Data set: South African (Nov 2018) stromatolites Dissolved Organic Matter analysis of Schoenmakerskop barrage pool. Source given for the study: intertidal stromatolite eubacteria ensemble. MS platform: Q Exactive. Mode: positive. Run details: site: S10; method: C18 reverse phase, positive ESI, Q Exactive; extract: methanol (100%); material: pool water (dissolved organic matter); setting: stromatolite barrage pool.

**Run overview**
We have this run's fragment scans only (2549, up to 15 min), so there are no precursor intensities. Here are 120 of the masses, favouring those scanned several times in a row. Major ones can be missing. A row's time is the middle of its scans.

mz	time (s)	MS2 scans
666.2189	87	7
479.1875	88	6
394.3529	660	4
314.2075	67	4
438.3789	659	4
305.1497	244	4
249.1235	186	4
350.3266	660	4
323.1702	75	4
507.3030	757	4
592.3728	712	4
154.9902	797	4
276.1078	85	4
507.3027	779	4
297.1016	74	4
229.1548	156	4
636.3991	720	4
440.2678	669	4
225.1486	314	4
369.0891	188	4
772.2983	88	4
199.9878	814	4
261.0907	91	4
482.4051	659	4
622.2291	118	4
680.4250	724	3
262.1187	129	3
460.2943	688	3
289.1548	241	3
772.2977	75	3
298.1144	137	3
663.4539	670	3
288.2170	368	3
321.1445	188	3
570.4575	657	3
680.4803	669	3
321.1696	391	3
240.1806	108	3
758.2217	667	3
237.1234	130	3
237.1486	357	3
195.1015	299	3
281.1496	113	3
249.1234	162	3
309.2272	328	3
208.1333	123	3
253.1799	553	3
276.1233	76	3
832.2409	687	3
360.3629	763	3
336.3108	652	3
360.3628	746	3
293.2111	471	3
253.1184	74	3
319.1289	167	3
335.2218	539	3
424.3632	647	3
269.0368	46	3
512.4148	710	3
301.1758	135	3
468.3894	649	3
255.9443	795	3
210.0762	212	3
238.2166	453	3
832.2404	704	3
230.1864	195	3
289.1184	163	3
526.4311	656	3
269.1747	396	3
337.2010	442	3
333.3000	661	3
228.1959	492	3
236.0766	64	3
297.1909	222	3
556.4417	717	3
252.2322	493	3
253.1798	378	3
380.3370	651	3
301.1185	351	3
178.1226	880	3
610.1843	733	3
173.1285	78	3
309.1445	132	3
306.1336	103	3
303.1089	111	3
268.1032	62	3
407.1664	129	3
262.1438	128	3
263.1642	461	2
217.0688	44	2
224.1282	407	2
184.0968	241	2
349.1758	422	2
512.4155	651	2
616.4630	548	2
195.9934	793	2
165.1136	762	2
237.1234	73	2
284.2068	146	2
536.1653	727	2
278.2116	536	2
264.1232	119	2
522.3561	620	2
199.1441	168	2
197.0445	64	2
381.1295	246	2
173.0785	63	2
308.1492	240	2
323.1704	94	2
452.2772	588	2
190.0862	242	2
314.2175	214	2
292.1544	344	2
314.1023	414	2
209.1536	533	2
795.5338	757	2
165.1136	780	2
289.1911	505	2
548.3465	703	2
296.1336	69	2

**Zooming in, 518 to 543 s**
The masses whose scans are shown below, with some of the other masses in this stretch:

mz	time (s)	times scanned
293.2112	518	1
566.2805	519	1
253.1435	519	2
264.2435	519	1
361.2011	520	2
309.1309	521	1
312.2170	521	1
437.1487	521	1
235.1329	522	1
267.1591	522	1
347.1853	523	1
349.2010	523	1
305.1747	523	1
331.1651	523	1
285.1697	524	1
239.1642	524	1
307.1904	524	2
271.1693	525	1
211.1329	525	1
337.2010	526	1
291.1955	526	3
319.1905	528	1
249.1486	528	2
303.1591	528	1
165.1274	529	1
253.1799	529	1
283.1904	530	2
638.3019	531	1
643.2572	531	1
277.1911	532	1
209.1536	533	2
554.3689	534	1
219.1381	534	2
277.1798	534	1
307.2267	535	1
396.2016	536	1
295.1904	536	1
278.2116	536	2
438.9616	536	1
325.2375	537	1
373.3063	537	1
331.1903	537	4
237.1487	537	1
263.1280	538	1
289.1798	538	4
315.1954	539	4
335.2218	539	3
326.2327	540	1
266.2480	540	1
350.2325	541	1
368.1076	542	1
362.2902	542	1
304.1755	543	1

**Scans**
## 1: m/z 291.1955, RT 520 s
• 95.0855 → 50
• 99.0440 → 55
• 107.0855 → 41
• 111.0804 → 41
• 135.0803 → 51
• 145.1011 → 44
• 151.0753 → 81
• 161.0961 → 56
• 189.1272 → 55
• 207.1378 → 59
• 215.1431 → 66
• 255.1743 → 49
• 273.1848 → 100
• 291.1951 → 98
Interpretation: Assigned product ions: 273.1848 C18H25O2+, 215.1431 C15H19O+, 151.0753 C9H11O2+. The ion is C18H27O3+.

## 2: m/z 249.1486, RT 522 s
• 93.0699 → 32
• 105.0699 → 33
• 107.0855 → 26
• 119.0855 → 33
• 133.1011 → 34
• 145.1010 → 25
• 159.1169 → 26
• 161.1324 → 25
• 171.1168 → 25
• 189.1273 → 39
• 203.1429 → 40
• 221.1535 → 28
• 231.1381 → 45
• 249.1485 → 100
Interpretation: Fragments: 231.1381 C15H19O2+, 203.1429 C14H19O+. The ion is C15H21O3+.

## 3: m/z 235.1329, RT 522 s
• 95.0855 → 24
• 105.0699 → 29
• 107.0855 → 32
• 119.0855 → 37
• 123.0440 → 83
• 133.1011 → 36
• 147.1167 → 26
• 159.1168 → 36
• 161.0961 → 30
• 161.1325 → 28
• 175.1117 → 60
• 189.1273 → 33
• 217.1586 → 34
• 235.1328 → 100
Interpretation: The ion is C14H19O3+.

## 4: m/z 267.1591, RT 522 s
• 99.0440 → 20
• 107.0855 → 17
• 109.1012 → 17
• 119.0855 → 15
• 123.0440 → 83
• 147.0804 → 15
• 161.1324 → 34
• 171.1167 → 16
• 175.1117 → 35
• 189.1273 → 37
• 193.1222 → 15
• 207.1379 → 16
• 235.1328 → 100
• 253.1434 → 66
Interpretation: Peaks explained: 235.1328 C14H19O3+, 123.0440 C7H7O2+. The ion is C15H23O4+.

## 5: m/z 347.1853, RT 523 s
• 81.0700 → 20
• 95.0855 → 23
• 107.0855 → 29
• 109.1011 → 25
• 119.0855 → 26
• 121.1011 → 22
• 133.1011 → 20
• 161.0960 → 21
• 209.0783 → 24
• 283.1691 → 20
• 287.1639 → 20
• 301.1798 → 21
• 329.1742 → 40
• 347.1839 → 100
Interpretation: Assigned product ions: 329.1742 C20H25O4+, 119.0855 C9H11+, 107.0855 C8H11+. The ion is C20H27O5+.

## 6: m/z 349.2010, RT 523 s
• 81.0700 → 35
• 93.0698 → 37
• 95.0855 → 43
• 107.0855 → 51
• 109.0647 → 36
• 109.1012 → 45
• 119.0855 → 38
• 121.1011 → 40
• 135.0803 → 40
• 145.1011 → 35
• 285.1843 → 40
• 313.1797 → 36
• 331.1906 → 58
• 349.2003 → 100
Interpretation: Assigned ions: 331.1906 C20H27O4+, 109.1012 C8H13+, 107.0855 C8H11+, 95.0855 C7H11+. Tentative composition C20H29O5+.

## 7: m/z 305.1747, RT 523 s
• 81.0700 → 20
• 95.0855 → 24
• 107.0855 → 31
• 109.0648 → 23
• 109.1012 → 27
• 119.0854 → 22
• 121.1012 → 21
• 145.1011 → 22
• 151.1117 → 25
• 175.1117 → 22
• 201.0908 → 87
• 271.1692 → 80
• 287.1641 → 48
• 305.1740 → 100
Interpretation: Assigned ions: 287.1641 C18H23O3+, 201.0908 C13H13O2+. The ion is C18H25O4+.

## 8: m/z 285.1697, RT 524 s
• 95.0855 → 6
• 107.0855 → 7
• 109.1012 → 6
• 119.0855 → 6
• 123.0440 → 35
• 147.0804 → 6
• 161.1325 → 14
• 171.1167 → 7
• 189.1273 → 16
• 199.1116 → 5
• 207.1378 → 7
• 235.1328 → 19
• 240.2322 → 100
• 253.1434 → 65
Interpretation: Fragments: 253.1434 C14H21O4+, 235.1328 C14H19O3+, 189.1273 C13H17O+, 123.0440 C7H7O2+. Likely formula C15H24O5 ([M+H]+, ion C15H25O5+).

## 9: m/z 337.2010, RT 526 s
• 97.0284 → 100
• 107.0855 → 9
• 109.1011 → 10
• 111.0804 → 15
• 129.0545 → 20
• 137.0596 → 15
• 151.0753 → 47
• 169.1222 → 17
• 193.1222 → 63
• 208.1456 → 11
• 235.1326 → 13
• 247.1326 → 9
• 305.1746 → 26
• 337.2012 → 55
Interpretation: Assigned product ions: 305.1746 C18H25O4+, 193.1222 C12H17O2+, 151.0753 C9H11O2+, 97.0284 C5H5O2+. The ion is C19H29O5+.

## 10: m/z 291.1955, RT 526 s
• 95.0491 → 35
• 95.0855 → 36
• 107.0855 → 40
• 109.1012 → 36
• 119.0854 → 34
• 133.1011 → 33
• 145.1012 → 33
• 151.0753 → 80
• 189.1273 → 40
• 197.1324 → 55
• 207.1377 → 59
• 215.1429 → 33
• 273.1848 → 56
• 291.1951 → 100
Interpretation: Fragment formulas: 207.1377 C13H19O2+, 151.0753 C9H11O2+. The ion is C18H27O3+.

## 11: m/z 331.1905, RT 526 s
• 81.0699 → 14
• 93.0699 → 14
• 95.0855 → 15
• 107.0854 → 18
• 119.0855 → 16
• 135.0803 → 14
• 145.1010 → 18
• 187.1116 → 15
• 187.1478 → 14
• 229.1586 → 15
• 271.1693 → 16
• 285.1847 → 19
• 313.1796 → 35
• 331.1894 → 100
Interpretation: Assigned ions: 313.1796 C20H25O3+, 285.1847 C19H25O2+, 271.1693 C18H23O2+, 145.1010 C11H13+, 119.0855 C9H11+, 107.0854 C8H11+. The ion is C20H27O4+.

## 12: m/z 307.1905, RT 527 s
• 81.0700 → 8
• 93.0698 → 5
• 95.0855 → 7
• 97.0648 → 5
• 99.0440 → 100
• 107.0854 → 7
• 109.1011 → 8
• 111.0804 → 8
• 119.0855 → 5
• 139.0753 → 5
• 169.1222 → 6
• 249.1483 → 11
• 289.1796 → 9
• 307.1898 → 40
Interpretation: Peaks explained: 289.1796 C18H25O3+, 249.1483 C15H21O3+, 111.0804 C7H11O+, 109.1011 C8H13+, 99.0440 C5H7O2+, 81.0700 C6H9+. The ion is C18H27O4+.

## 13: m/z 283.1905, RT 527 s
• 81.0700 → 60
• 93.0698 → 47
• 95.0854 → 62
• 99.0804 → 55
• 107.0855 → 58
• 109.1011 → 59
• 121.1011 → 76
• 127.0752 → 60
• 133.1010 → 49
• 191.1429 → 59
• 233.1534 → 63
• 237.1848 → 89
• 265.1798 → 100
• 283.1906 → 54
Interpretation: Assigned ions: 265.1798 C16H25O3+, 237.1848 C15H25O2+, 233.1534 C15H21O2+. Likely formula C16H26O4 ([M+H]+, ion C16H27O4+).
Ranked candidates for C16H26O4 [M+H]+: CC1CCC2C(C)C(C)OC3OC4(C)CCC1C32OO4 (0.19); COC(C(C)C=O)C(C)C=C(C)C1OC(=O)CCC1C (0.04); something else (0.77)

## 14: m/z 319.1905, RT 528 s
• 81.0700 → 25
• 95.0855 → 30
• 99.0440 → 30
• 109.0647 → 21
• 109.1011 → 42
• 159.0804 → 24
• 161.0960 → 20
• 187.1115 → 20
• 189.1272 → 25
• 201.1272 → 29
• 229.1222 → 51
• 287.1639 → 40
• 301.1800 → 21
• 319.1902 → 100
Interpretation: Fragment formulas: 287.1639 C18H23O3+, 229.1222 C15H17O2+, 109.1011 C8H13+. The ion is C19H27O4+.

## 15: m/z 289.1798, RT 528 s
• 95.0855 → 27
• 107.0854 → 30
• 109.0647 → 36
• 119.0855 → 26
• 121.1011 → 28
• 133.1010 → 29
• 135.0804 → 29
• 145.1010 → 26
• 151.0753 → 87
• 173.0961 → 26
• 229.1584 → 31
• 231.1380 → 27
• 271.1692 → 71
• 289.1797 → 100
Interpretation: Peaks explained: 271.1692 C18H23O2+, 229.1584 C16H21O+, 151.0753 C9H11O2+, 135.0804 C9H11O+, 109.0647 C7H9O+, 107.0854 C8H11+. The ion is C18H25O3+.

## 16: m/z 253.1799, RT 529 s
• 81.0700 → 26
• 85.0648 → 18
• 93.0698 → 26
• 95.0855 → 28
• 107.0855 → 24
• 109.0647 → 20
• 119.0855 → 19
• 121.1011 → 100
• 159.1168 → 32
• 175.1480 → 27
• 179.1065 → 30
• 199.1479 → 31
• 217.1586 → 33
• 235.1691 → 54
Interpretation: Assigned product ions: 235.1691 C15H23O2+, 217.1586 C15H21O+, 199.1479 C15H19+, 159.1168 C12H15+. Likely formula C15H24O3 ([M+H]+, ion C15H25O3+).

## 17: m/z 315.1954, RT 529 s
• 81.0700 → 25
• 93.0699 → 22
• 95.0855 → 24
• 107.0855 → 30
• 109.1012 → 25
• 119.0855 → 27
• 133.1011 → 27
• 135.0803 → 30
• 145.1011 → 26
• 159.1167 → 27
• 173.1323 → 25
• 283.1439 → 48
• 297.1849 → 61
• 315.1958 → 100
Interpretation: Assigned product ions: 297.1849 C20H25O2+, 135.0803 C9H11O+. The ion is C20H27O3+.

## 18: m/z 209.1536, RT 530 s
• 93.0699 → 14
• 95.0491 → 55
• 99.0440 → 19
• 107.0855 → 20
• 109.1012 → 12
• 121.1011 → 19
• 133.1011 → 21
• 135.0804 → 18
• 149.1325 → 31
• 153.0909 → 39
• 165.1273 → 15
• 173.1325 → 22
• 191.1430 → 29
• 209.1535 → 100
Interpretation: Assigned ions: 153.0909 C9H13O2+, 95.0491 C6H7O+. The ion is C13H21O2+.

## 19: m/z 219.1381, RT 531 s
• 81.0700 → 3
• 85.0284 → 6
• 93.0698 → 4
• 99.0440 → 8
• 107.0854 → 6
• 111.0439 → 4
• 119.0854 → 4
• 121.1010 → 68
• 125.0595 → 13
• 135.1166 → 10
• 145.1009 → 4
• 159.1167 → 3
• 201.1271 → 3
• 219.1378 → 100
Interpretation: Fragments: 135.1166 C10H15+, 125.0595 C7H9O2+, 99.0440 C5H7O2+. The ion is C14H19O2+. Possibly formed in the source.

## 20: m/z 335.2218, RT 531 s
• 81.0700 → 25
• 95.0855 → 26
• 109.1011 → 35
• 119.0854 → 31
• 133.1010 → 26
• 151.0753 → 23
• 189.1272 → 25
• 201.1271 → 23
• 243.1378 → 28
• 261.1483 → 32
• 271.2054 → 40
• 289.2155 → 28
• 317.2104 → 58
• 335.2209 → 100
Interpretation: Assigned ions: 317.2104 C20H29O3+, 271.2054 C19H27O+, 109.1011 C8H13+. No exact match. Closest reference: 6-Oxocativic acid, CC1=CC(=O)C2C(C)(C)CCCC2(C)C1CCC(C)CC(=O)O ([M+H]+ 321.2424), shifted by +13.9793 (+O -H2). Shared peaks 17, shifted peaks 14. Likely C20H30O4, observed as [M+H]+. The link is tentative.

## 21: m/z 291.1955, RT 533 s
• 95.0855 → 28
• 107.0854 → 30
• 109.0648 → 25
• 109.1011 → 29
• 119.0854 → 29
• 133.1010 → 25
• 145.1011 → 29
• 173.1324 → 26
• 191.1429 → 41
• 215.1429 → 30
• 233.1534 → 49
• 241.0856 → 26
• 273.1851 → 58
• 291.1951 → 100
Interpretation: Assigned ions: 273.1851 C18H25O2+, 233.1534 C15H21O2+, 191.1429 C13H19O+. The ion is C18H27O3+.

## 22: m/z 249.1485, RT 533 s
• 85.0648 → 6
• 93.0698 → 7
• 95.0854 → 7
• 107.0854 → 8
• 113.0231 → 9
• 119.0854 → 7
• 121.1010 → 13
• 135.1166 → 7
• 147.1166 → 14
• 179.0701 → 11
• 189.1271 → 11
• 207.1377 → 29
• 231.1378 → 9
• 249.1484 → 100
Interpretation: Fragments: 207.1377 C13H19O2+, 189.1271 C13H17O+, 179.0701 C10H11O3+, 147.1166 C11H15+. Likely formula C15H20O3 ([M+H]+, ion C15H21O3+).

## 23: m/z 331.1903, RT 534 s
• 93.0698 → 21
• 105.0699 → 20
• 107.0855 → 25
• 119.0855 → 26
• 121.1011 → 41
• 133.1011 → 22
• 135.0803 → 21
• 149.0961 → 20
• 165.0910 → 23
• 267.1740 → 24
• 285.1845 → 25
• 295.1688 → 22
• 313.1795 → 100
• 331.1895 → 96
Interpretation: Fragment formulas: 313.1795 C20H25O3+, 119.0855 C9H11+, 107.0855 C8H11+. The ion is C20H27O4+.

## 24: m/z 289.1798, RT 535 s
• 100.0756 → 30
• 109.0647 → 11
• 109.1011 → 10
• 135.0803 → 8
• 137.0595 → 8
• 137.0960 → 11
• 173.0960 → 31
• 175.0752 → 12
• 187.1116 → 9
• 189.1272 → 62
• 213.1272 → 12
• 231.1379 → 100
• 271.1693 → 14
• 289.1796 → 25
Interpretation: Peaks explained: 271.1693 C18H23O2+, 231.1379 C15H19O2+, 189.1272 C13H17O+, 173.0960 C12H13O+. The ion is C18H25O3+. Class: Prenol lipids.

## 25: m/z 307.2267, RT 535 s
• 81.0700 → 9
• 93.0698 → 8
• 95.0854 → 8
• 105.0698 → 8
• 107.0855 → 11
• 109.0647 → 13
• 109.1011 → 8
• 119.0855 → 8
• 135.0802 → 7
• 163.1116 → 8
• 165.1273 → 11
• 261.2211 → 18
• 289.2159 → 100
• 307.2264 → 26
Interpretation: Assigned ions: 289.2159 C19H29O2+, 261.2211 C18H29O+, 109.0647 C7H9O+, 107.0855 C8H11+. The ion is C19H31O3+.

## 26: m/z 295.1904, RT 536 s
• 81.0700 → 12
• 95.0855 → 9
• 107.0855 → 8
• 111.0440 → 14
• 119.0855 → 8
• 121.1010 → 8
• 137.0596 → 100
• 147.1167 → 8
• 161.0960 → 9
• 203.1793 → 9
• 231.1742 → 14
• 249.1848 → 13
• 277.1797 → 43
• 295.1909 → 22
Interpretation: Assigned ions: 277.1797 C17H25O3+, 231.1742 C16H23O+, 137.0596 C8H9O2+, 111.0440 C6H7O2+. Likely formula C17H26O4 ([M+H]+, ion C17H27O4+).

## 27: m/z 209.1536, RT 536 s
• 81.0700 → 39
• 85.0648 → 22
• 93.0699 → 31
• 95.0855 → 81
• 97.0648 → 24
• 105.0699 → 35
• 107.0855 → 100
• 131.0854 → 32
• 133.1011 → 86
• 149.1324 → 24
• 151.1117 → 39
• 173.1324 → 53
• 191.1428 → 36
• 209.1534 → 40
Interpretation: Fragments: 133.1011 C10H13+, 107.0855 C8H11+, 95.0855 C7H11+. The ion is C13H21O2+.

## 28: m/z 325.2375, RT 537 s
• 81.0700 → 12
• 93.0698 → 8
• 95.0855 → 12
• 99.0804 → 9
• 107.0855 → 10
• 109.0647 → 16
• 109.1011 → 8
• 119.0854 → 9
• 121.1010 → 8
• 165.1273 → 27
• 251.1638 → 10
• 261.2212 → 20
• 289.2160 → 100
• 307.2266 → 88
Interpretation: Peaks explained: 307.2266 C19H31O3+, 289.2160 C19H29O2+, 261.2212 C18H29O+, 165.1273 C11H17O+, 109.0647 C7H9O+, 95.0855 C7H11+. Likely formula C19H32O4 ([M+H]+, ion C19H33O4+).

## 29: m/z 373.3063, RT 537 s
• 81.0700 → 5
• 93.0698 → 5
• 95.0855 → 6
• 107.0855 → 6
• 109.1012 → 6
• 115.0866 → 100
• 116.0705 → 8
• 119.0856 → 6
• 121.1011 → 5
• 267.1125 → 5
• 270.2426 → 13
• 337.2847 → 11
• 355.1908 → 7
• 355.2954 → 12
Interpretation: Assigned product ions: 270.2426 C16H32NO2+, 115.0866 C5H11N2O+. Likely formula C20H40N2O4 ([M+H]+, ion C20H41N2O4+).
Ranked candidates for C20H40N2O4 [M+H]+: CCCCCCCCCCCCC(O)CC(=O)NC(CCCN)C(=O)O (in silico) (0.14); something else (0.86)

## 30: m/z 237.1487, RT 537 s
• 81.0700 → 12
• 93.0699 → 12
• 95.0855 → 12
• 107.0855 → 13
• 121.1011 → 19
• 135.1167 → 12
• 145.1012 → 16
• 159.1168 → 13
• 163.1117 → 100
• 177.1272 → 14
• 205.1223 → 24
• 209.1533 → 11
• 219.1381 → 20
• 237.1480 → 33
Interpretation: Peaks explained: 219.1381 C14H19O2+, 205.1223 C13H17O2+, 163.1117 C11H15O+, 145.1012 C11H13+. Level 3: related to the [M+H]+ ion of Methyl jasmonate, CCC=CCC1C(=O)CCC1CC(=O)OC, with +C (+12.0000 Da). 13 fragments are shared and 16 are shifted. Formula C14H20O3, [M+H]+. The scaffold is a hypothesis.

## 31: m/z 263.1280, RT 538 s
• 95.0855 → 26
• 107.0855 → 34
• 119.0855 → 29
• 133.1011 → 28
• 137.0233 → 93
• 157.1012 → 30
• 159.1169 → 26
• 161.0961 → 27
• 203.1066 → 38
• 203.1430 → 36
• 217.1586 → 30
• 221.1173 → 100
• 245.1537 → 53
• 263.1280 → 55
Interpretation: The ion is C15H19O4+.

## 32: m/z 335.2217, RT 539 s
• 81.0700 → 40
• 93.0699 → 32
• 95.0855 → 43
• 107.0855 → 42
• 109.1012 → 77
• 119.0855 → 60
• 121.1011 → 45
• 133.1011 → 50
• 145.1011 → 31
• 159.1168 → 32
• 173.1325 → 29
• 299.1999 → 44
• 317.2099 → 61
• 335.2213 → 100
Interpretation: Fragment formulas: 119.0855 C9H11+, 109.1012 C8H13+. The ion is C20H31O4+.

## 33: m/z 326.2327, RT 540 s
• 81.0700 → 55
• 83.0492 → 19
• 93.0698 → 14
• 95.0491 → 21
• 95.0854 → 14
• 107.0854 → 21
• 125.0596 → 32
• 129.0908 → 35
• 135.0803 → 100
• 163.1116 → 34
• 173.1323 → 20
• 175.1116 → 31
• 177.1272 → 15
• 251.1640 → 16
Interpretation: Peaks explained: 163.1116 C11H15O+, 135.0803 C9H11O+, 129.0908 C7H13O2+, 81.0700 C6H9+. The ion is C18H32NO4+.

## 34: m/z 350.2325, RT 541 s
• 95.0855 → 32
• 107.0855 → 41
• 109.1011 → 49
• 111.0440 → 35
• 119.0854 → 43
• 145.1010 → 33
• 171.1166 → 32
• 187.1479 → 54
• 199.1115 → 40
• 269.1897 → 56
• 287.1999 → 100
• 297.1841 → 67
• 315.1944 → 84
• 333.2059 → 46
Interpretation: Peaks explained: 315.1944 C20H27O3+, 287.1999 C19H27O2+. Likely formula C20H28O4 ([M+NH4]+, ion C20H32NO4+).
Ranked candidates for C20H28O4 [M+NH4]+: CC1=CC(=O)CC2C1(C)CCC(C)C2(C)CCC1=CC(=O)OC1O (0.06); CC1=C(C=O)CC2C1(C)CCC(C)C2(C)CCC1=CC(=O)OC1O (0.05); CC1=C(C=O)CC2C1(C)CCC(C)C2(C)CCC(C=O)=CC(=O)O (0.05); Phomactin I, C=C1C2=CC(O)C(C)C1(C)CCC1(C)OC1CCC1(C)OC1C2=O (0.04); C=C1C(=O)OC2C(=O)C(C)CCCC(C)=CCCC3(C)OC3CC12 (0.03); something else (0.77)

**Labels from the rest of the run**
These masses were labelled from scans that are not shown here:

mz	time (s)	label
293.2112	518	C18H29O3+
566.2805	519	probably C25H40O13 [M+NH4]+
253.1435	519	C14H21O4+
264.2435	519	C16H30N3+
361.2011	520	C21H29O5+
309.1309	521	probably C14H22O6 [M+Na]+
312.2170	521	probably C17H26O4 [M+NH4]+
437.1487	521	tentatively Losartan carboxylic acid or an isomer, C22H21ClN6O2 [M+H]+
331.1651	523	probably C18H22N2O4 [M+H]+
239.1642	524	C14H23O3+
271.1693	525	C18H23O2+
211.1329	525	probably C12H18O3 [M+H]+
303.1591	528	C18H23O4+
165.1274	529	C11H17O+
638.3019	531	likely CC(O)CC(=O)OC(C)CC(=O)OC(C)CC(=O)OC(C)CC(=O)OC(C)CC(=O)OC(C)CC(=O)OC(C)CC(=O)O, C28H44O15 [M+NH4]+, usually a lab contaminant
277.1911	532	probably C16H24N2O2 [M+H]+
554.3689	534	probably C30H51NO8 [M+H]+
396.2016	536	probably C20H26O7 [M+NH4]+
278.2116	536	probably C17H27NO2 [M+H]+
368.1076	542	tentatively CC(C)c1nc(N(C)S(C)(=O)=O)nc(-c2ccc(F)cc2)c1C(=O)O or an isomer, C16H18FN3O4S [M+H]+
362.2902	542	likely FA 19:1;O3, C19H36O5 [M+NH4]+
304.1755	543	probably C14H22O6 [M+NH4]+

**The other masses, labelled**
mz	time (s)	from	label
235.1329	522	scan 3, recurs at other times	C14H19O3+ (perhaps background, or a peak's tail)
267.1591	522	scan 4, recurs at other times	C15H23O4+ (perhaps background, or a peak's tail)
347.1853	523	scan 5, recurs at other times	C20H27O5+ (perhaps background, or a peak's tail)
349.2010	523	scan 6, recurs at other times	tentatively C20H29O5+ (perhaps background, or a peak's tail)
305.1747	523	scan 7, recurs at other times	C18H25O4+ (perhaps background, or a peak's tail)
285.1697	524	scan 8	probably C15H24O5 [M+H]+
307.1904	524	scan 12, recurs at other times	C18H27O4+ (perhaps background, or a peak's tail)
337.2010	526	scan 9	C19H29O5+
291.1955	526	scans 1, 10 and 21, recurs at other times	C18H27O3+ (perhaps background, or a peak's tail)
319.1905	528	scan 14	C19H27O4+
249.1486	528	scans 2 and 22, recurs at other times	probably C15H20O3 [M+H]+ (perhaps background, or a peak's tail)
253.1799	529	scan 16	probably C15H24O3 [M+H]+
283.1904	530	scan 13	probably C16H26O4 [M+H]+
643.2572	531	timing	probably [M+Na]+ of the molecule that gives 638.3019 (C28H44O15), usually a lab contaminant
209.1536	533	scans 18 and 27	C13H21O2+
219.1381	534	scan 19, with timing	probably [M+H-H2O]+ of the molecule that gives 237.1487 (C14H20O3)
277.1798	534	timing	probably [M+H-H2O]+ of the molecule that gives 295.1904 (C17H26O4)
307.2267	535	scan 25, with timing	probably [M+H-H2O]+ of the molecule that gives 325.2375 (C19H32O4)
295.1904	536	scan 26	probably C17H26O4 [M+H]+
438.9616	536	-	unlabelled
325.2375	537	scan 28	probably C19H32O4 [M+H]+
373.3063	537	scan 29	probably C20H40N2O4 [M+H]+
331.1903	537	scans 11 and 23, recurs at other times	C20H27O4+ (perhaps background, or a peak's tail)
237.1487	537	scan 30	probably C14H20O3 [M+H]+
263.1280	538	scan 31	C15H19O4+
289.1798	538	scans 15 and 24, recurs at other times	C18H25O3+ (perhaps background, or a peak's tail)
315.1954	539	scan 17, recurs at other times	C20H27O3+ (perhaps background, or a peak's tail)
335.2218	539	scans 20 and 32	probably C20H30O4 [M+H]+
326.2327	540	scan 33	C18H32NO4+
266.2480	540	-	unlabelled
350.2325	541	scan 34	probably C20H28O4 [M+NH4]+

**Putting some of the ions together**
- At 531 s, 2 masses probably come from one molecule, likely CC(O)CC(=O)OC(C)CC(=O)OC(C)CC(=O)OC(C)CC(=O)OC(C)CC(=O)OC(C)CC(=O)OC(C)CC(=O)O (C28H44O15), usually a lab contaminant: 638.3019 [M+NH4]+ and 643.2572 [M+Na]+.
- At 536 s, 2 masses probably come from one molecule, C17H26O4: 295.1904 [M+H]+ and 277.1798 [M+H-H2O]+.
- At 537 s, 2 masses probably come from one molecule, C19H32O4: 325.2375 [M+H]+ and 307.2267 [M+H-H2O]+.
- At 537 s, 2 masses probably come from one molecule, C14H20O3: 237.1487 [M+H]+ and 219.1381 [M+H-H2O]+.